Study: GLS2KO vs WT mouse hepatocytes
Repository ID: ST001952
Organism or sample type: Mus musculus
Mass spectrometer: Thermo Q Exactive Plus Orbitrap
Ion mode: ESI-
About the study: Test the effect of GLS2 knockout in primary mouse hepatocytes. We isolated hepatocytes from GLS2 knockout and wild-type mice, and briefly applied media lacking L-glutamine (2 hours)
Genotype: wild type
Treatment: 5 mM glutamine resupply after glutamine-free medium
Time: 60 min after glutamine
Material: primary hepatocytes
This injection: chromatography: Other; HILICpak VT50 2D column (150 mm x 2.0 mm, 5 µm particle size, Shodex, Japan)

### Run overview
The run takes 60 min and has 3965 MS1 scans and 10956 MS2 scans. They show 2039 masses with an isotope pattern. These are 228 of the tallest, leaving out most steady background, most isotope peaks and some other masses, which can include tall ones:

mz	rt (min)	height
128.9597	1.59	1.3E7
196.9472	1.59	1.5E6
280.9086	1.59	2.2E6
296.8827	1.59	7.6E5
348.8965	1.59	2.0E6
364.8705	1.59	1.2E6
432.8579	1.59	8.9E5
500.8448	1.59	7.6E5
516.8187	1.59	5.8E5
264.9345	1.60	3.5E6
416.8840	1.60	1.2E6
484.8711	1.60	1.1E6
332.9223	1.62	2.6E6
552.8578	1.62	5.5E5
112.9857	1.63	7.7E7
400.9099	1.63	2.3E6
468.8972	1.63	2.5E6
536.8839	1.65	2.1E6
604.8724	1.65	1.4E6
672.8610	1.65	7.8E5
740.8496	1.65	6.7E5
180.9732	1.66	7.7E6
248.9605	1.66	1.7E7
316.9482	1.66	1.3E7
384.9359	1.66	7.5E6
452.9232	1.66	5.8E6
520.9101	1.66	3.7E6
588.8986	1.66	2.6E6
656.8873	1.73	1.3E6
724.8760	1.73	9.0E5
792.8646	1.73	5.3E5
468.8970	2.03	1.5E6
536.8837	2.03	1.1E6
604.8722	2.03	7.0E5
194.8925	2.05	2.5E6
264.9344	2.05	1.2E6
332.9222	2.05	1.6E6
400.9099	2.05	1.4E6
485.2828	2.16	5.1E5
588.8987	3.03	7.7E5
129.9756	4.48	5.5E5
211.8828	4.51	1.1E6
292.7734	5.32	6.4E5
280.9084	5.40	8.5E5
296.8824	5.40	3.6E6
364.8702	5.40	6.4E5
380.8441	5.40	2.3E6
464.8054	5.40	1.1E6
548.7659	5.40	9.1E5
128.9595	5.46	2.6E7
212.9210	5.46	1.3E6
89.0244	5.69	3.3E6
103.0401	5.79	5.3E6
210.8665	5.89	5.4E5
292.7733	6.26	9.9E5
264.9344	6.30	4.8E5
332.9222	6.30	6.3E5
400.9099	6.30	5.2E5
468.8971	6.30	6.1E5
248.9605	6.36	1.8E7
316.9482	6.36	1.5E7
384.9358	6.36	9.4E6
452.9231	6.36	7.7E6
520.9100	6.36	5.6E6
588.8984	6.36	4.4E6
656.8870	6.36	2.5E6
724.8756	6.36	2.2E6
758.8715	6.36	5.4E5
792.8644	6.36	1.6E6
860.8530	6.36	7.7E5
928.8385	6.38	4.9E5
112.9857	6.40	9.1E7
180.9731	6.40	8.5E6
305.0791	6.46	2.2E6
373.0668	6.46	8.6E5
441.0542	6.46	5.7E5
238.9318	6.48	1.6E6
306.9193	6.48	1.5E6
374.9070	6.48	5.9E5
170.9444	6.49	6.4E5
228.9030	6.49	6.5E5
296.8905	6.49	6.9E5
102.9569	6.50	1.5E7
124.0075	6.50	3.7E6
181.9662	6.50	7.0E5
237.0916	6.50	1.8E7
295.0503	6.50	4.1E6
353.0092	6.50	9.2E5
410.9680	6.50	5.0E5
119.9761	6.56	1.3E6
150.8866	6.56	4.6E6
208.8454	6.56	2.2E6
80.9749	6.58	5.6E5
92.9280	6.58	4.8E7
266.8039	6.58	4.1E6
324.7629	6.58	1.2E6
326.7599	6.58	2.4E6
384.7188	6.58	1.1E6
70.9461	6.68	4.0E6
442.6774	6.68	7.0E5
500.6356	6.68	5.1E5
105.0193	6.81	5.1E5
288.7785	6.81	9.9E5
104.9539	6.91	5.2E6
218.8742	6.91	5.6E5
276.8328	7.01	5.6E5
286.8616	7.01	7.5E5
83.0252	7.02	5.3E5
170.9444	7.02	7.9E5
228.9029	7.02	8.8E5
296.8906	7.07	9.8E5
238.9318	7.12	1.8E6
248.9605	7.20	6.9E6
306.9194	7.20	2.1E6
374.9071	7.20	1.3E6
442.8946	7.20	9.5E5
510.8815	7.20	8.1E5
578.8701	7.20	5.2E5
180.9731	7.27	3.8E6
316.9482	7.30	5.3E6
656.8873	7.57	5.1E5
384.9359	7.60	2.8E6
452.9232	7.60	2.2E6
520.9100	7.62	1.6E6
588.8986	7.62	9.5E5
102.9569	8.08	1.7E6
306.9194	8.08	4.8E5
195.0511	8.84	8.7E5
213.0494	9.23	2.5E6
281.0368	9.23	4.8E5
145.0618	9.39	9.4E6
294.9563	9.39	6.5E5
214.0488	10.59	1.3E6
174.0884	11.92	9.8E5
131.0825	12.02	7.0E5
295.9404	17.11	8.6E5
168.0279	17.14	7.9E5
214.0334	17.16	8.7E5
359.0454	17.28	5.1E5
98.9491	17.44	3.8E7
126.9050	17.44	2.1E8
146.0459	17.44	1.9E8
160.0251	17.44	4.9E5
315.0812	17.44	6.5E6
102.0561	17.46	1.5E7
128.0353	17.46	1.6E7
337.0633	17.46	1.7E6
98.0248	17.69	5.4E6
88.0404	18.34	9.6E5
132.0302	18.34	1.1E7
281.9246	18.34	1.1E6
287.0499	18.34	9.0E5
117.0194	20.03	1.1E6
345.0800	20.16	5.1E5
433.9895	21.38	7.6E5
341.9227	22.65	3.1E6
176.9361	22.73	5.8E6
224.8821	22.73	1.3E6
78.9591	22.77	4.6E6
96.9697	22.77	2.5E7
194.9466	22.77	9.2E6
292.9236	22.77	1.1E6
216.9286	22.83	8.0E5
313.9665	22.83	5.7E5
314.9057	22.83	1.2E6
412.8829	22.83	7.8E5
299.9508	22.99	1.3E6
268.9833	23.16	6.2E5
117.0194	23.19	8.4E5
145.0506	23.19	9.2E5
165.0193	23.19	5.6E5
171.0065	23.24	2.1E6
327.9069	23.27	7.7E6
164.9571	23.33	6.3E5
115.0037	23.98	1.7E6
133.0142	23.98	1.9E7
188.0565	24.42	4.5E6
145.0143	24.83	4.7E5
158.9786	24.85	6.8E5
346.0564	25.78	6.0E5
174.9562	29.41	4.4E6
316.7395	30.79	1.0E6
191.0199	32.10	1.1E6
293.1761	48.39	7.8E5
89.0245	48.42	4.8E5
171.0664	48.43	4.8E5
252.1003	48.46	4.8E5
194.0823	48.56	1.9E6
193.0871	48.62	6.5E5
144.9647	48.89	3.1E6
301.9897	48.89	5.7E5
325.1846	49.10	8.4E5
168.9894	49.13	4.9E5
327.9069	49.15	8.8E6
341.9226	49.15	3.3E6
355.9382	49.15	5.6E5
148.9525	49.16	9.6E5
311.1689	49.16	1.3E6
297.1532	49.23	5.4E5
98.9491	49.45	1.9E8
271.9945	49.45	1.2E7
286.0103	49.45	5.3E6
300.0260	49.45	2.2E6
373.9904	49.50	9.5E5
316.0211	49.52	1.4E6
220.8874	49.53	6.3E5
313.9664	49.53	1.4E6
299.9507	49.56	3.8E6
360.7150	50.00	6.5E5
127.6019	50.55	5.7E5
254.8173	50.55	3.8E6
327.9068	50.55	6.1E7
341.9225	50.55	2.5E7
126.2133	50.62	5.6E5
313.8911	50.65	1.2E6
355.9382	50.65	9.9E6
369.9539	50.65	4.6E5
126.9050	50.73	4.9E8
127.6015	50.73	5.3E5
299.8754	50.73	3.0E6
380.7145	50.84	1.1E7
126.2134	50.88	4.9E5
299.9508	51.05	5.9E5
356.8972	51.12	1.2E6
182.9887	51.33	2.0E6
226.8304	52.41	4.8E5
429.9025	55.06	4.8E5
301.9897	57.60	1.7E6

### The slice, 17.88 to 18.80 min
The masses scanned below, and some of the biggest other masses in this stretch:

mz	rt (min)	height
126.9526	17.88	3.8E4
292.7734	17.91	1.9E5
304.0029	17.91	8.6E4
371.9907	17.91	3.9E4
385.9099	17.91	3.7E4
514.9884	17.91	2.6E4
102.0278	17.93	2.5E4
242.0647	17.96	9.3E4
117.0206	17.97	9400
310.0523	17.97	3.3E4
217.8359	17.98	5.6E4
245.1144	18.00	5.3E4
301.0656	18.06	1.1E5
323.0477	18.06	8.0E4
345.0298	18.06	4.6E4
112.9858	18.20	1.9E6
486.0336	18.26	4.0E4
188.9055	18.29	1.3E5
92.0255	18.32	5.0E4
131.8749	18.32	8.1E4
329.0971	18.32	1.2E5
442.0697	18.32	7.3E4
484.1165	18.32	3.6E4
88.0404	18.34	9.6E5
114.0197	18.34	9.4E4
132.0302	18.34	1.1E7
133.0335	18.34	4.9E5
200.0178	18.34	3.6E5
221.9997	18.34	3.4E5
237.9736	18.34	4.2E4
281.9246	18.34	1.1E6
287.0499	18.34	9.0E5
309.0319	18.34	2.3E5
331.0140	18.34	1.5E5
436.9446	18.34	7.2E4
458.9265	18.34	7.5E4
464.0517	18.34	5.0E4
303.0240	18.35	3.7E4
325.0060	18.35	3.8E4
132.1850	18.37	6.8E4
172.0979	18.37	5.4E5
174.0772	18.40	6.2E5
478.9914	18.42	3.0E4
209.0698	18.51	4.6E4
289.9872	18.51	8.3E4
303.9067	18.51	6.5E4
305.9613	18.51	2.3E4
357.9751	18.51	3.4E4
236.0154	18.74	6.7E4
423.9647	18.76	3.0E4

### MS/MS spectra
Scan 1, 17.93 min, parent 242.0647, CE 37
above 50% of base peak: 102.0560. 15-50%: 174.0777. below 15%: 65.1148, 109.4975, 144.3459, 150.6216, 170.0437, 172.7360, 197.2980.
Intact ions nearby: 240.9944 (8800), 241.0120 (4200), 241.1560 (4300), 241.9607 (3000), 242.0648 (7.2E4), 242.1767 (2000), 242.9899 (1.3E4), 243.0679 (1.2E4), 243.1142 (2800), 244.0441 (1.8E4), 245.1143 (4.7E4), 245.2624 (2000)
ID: Likely formula C7H13NO4 ([M-H+HCOONa]-, ion C8H13NNaO6-). This ion alone may not settle the call.

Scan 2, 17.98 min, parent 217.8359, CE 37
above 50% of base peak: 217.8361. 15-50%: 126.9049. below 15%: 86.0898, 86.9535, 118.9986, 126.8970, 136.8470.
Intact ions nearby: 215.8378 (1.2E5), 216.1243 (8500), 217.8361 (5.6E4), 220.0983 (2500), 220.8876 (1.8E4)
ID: Likely inorganic or metal-containing ion.

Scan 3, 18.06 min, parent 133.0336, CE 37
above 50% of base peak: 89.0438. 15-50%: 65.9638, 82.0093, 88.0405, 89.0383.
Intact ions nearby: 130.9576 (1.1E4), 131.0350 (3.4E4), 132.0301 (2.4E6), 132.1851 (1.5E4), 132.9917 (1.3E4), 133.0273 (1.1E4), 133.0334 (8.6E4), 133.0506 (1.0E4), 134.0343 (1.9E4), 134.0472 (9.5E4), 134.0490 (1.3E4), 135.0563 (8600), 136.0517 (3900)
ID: Ion formula C4H6NO4-; adduct and structure open. What was isolated is the M+1 isotope of that ion.

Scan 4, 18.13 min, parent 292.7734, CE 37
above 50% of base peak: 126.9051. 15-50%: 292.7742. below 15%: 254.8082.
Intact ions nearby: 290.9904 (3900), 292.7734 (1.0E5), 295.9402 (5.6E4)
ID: Likely inorganic or metal-containing ion.

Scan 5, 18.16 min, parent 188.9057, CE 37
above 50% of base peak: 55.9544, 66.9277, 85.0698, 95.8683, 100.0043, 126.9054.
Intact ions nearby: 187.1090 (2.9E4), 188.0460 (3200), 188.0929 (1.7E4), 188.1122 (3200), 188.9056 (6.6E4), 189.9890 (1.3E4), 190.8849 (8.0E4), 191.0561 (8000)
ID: Likely inorganic or metal-containing ion.

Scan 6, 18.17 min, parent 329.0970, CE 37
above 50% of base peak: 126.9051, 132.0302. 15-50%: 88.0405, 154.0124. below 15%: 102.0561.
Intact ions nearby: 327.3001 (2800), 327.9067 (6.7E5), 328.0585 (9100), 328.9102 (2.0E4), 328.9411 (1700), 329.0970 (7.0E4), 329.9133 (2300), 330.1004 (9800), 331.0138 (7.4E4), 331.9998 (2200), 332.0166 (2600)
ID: Unknown.

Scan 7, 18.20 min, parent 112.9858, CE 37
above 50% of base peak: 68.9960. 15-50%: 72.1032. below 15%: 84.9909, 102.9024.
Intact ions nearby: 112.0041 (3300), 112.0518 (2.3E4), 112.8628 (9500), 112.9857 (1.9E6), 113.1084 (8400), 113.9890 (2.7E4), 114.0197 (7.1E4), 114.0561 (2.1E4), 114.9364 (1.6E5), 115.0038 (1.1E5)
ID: Ion formula C2F3O2-; adduct and structure open. Likely class: Carboxylic acids and derivatives. Possibly formed in the source.

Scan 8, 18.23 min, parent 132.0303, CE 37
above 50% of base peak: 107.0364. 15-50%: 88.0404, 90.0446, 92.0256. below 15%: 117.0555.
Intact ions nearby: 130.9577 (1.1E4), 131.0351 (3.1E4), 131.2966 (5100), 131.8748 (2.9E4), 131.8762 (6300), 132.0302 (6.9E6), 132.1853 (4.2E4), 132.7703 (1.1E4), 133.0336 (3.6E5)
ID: Likely formula C4H7NO4 ([M-H]-, ion C4H6NO4-). Some main peaks are unassigned, so the spectrum may be mixed.

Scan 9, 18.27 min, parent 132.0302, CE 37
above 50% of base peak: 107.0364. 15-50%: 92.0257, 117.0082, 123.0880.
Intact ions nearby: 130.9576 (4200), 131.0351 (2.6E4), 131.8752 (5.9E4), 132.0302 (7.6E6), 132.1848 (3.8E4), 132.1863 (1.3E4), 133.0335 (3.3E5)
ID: Best ion formula, uncertain: C4H6NO4-. Some main peaks are unassigned, so the spectrum may be mixed.

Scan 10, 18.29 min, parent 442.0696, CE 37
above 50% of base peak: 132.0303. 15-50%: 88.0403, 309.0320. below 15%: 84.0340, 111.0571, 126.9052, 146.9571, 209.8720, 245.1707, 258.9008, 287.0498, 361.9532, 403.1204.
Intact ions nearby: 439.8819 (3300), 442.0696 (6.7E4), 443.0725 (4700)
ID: Candidate ion formulas, none certain: C13H21N3O10PS- 0.17.

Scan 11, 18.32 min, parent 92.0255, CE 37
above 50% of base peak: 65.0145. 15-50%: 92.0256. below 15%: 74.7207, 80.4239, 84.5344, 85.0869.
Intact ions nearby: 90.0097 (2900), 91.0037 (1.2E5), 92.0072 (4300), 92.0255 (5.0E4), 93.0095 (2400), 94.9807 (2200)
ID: Best ion formula, uncertain: C4H2N3-. Possibly formed in the source.

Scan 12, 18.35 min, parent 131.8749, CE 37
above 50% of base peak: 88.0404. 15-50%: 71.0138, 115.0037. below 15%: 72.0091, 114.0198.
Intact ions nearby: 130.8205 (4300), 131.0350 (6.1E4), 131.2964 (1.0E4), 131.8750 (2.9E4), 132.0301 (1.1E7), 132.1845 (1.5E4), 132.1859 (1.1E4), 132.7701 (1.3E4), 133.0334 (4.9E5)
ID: Not annotated. The spectrum may be mixed.

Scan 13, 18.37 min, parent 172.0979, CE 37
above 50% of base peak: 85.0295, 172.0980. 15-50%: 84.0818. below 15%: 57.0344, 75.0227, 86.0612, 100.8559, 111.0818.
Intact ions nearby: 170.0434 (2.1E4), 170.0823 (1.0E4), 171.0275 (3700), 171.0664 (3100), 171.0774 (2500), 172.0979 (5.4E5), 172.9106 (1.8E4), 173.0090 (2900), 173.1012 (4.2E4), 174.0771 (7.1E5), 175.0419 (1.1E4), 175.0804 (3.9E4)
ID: Likely formula C8H15NO3 ([M-H]-, ion C8H14NO3-).
Structure candidates for C8H15NO3 [M-H]-, most likely first: CC(C)(C(=O)O)N1CCOCC1 0.33; not listed 0.67

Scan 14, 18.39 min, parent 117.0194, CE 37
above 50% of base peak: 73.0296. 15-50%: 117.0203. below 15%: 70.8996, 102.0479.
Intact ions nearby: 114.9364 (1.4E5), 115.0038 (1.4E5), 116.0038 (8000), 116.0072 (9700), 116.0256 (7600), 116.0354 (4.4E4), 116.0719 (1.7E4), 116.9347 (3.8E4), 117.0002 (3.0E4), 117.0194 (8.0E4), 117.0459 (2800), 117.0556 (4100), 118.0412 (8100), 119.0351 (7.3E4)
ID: Ion formula C4H5O4-; adduct and structure open.

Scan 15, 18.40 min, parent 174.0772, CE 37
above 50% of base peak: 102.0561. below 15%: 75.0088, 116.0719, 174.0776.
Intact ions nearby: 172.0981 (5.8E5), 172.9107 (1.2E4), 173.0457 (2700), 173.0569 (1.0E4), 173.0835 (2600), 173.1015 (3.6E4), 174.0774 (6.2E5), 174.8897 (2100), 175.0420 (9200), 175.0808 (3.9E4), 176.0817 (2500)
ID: Likely formula C7H13NO4 ([M-H]-, ion C7H12NO4-). Likely class: Carboxylic acids and derivatives.

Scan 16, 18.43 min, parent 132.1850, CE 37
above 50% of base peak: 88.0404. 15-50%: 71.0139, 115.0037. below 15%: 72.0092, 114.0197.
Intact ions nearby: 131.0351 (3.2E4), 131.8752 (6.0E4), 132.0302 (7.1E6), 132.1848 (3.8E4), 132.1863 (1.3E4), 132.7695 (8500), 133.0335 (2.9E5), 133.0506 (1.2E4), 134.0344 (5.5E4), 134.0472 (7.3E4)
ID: Unknown. The spectrum may be mixed.

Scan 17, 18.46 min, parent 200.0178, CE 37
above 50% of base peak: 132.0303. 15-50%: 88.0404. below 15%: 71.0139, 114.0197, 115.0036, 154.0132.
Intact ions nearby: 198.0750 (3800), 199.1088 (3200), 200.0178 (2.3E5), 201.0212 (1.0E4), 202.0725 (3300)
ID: This mass peaks at the same time as that of scan 8, and the two masses fit one molecule, C4H7NO4, as [M-H]- there and [M-H+HCOONa]- here. That would make the ion C5H7NNaO6-.

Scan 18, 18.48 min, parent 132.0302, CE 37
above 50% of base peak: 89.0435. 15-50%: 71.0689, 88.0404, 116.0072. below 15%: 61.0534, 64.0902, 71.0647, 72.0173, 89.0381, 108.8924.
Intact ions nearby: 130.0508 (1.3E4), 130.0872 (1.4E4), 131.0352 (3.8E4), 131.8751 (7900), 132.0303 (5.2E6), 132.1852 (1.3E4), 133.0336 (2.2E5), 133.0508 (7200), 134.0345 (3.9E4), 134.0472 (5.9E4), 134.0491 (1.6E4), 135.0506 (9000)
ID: Ion formula C4H6NO4-; adduct and structure open. Some main peaks are unassigned, so the spectrum may be mixed.

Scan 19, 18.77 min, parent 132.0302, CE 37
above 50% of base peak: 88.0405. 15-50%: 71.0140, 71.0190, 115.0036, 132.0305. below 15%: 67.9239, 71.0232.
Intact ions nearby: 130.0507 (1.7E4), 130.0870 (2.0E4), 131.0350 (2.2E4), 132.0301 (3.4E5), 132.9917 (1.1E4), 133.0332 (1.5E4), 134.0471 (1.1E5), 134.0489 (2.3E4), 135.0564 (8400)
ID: [M-H]- of C4H7NO4, probably Aspartic acid, NC(CC(=O)O)C(=O)O. Likely class: Carboxylic acids and derivatives.
Structure candidates for C4H7NO4 [M-H]-, most likely first: Aspartic acid, NC(CC(=O)O)C(=O)O 0.86; not listed 0.14

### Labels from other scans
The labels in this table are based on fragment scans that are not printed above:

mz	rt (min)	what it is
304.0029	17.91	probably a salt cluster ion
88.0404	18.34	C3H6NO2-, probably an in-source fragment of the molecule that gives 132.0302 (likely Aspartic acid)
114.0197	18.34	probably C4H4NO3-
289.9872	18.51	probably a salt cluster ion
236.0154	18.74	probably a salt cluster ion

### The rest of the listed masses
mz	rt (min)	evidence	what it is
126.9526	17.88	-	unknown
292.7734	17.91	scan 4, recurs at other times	probably an inorganic or metal-containing ion (perhaps background, or a peak's tail)
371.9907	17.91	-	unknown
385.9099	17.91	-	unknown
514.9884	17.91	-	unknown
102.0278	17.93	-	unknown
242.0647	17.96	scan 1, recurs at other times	probably C7H13NO4 [M-H+HCOONa]- (perhaps background, or a peak's tail)
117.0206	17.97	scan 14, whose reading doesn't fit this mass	unknown
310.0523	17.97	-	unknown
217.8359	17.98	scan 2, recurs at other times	probably an inorganic or metal-containing ion (perhaps background, or a peak's tail)
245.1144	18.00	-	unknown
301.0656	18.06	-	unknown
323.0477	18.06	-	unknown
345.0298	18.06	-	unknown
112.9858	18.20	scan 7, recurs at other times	C2F3O2- (perhaps background, or a peak's tail)
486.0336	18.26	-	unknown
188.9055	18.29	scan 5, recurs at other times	probably an inorganic or metal-containing ion (perhaps background, or a peak's tail)
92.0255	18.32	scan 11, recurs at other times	tentatively C4H2N3- (perhaps background, or a peak's tail)
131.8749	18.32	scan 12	unknown
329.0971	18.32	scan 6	unknown
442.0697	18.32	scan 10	unknown
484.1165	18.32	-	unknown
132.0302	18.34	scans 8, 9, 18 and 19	likely Aspartic acid, C4H7NO4 [M-H]-
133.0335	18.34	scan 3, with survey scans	probably an isotope peak of 132.0302
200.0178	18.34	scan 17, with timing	probably [M-H+HCOONa]- of the molecule that gives 132.0302 (likely Aspartic acid)
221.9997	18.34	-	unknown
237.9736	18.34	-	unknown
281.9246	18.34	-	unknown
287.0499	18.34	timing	probably [2M+Na-2H]- of the molecule that gives 132.0302 (likely Aspartic acid)
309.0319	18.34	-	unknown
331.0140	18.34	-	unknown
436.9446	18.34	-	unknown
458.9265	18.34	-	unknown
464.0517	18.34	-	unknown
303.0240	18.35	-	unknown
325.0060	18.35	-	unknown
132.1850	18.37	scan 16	unknown
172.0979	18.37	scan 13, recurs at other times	probably C8H15NO3 [M-H]- (perhaps background, or a peak's tail)
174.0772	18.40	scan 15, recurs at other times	probably C7H13NO4 [M-H]- (perhaps background, or a peak's tail)
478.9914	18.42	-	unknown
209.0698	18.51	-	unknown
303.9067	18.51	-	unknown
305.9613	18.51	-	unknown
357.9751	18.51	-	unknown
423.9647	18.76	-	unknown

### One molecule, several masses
- At 18.34 min, 4 masses probably come from one molecule, likely Aspartic acid (C4H7NO4): 132.0302 [M-H]-, 200.0178 [M-H+HCOONa]-, 287.0499 [2M+Na-2H]- and 88.0404 fragment.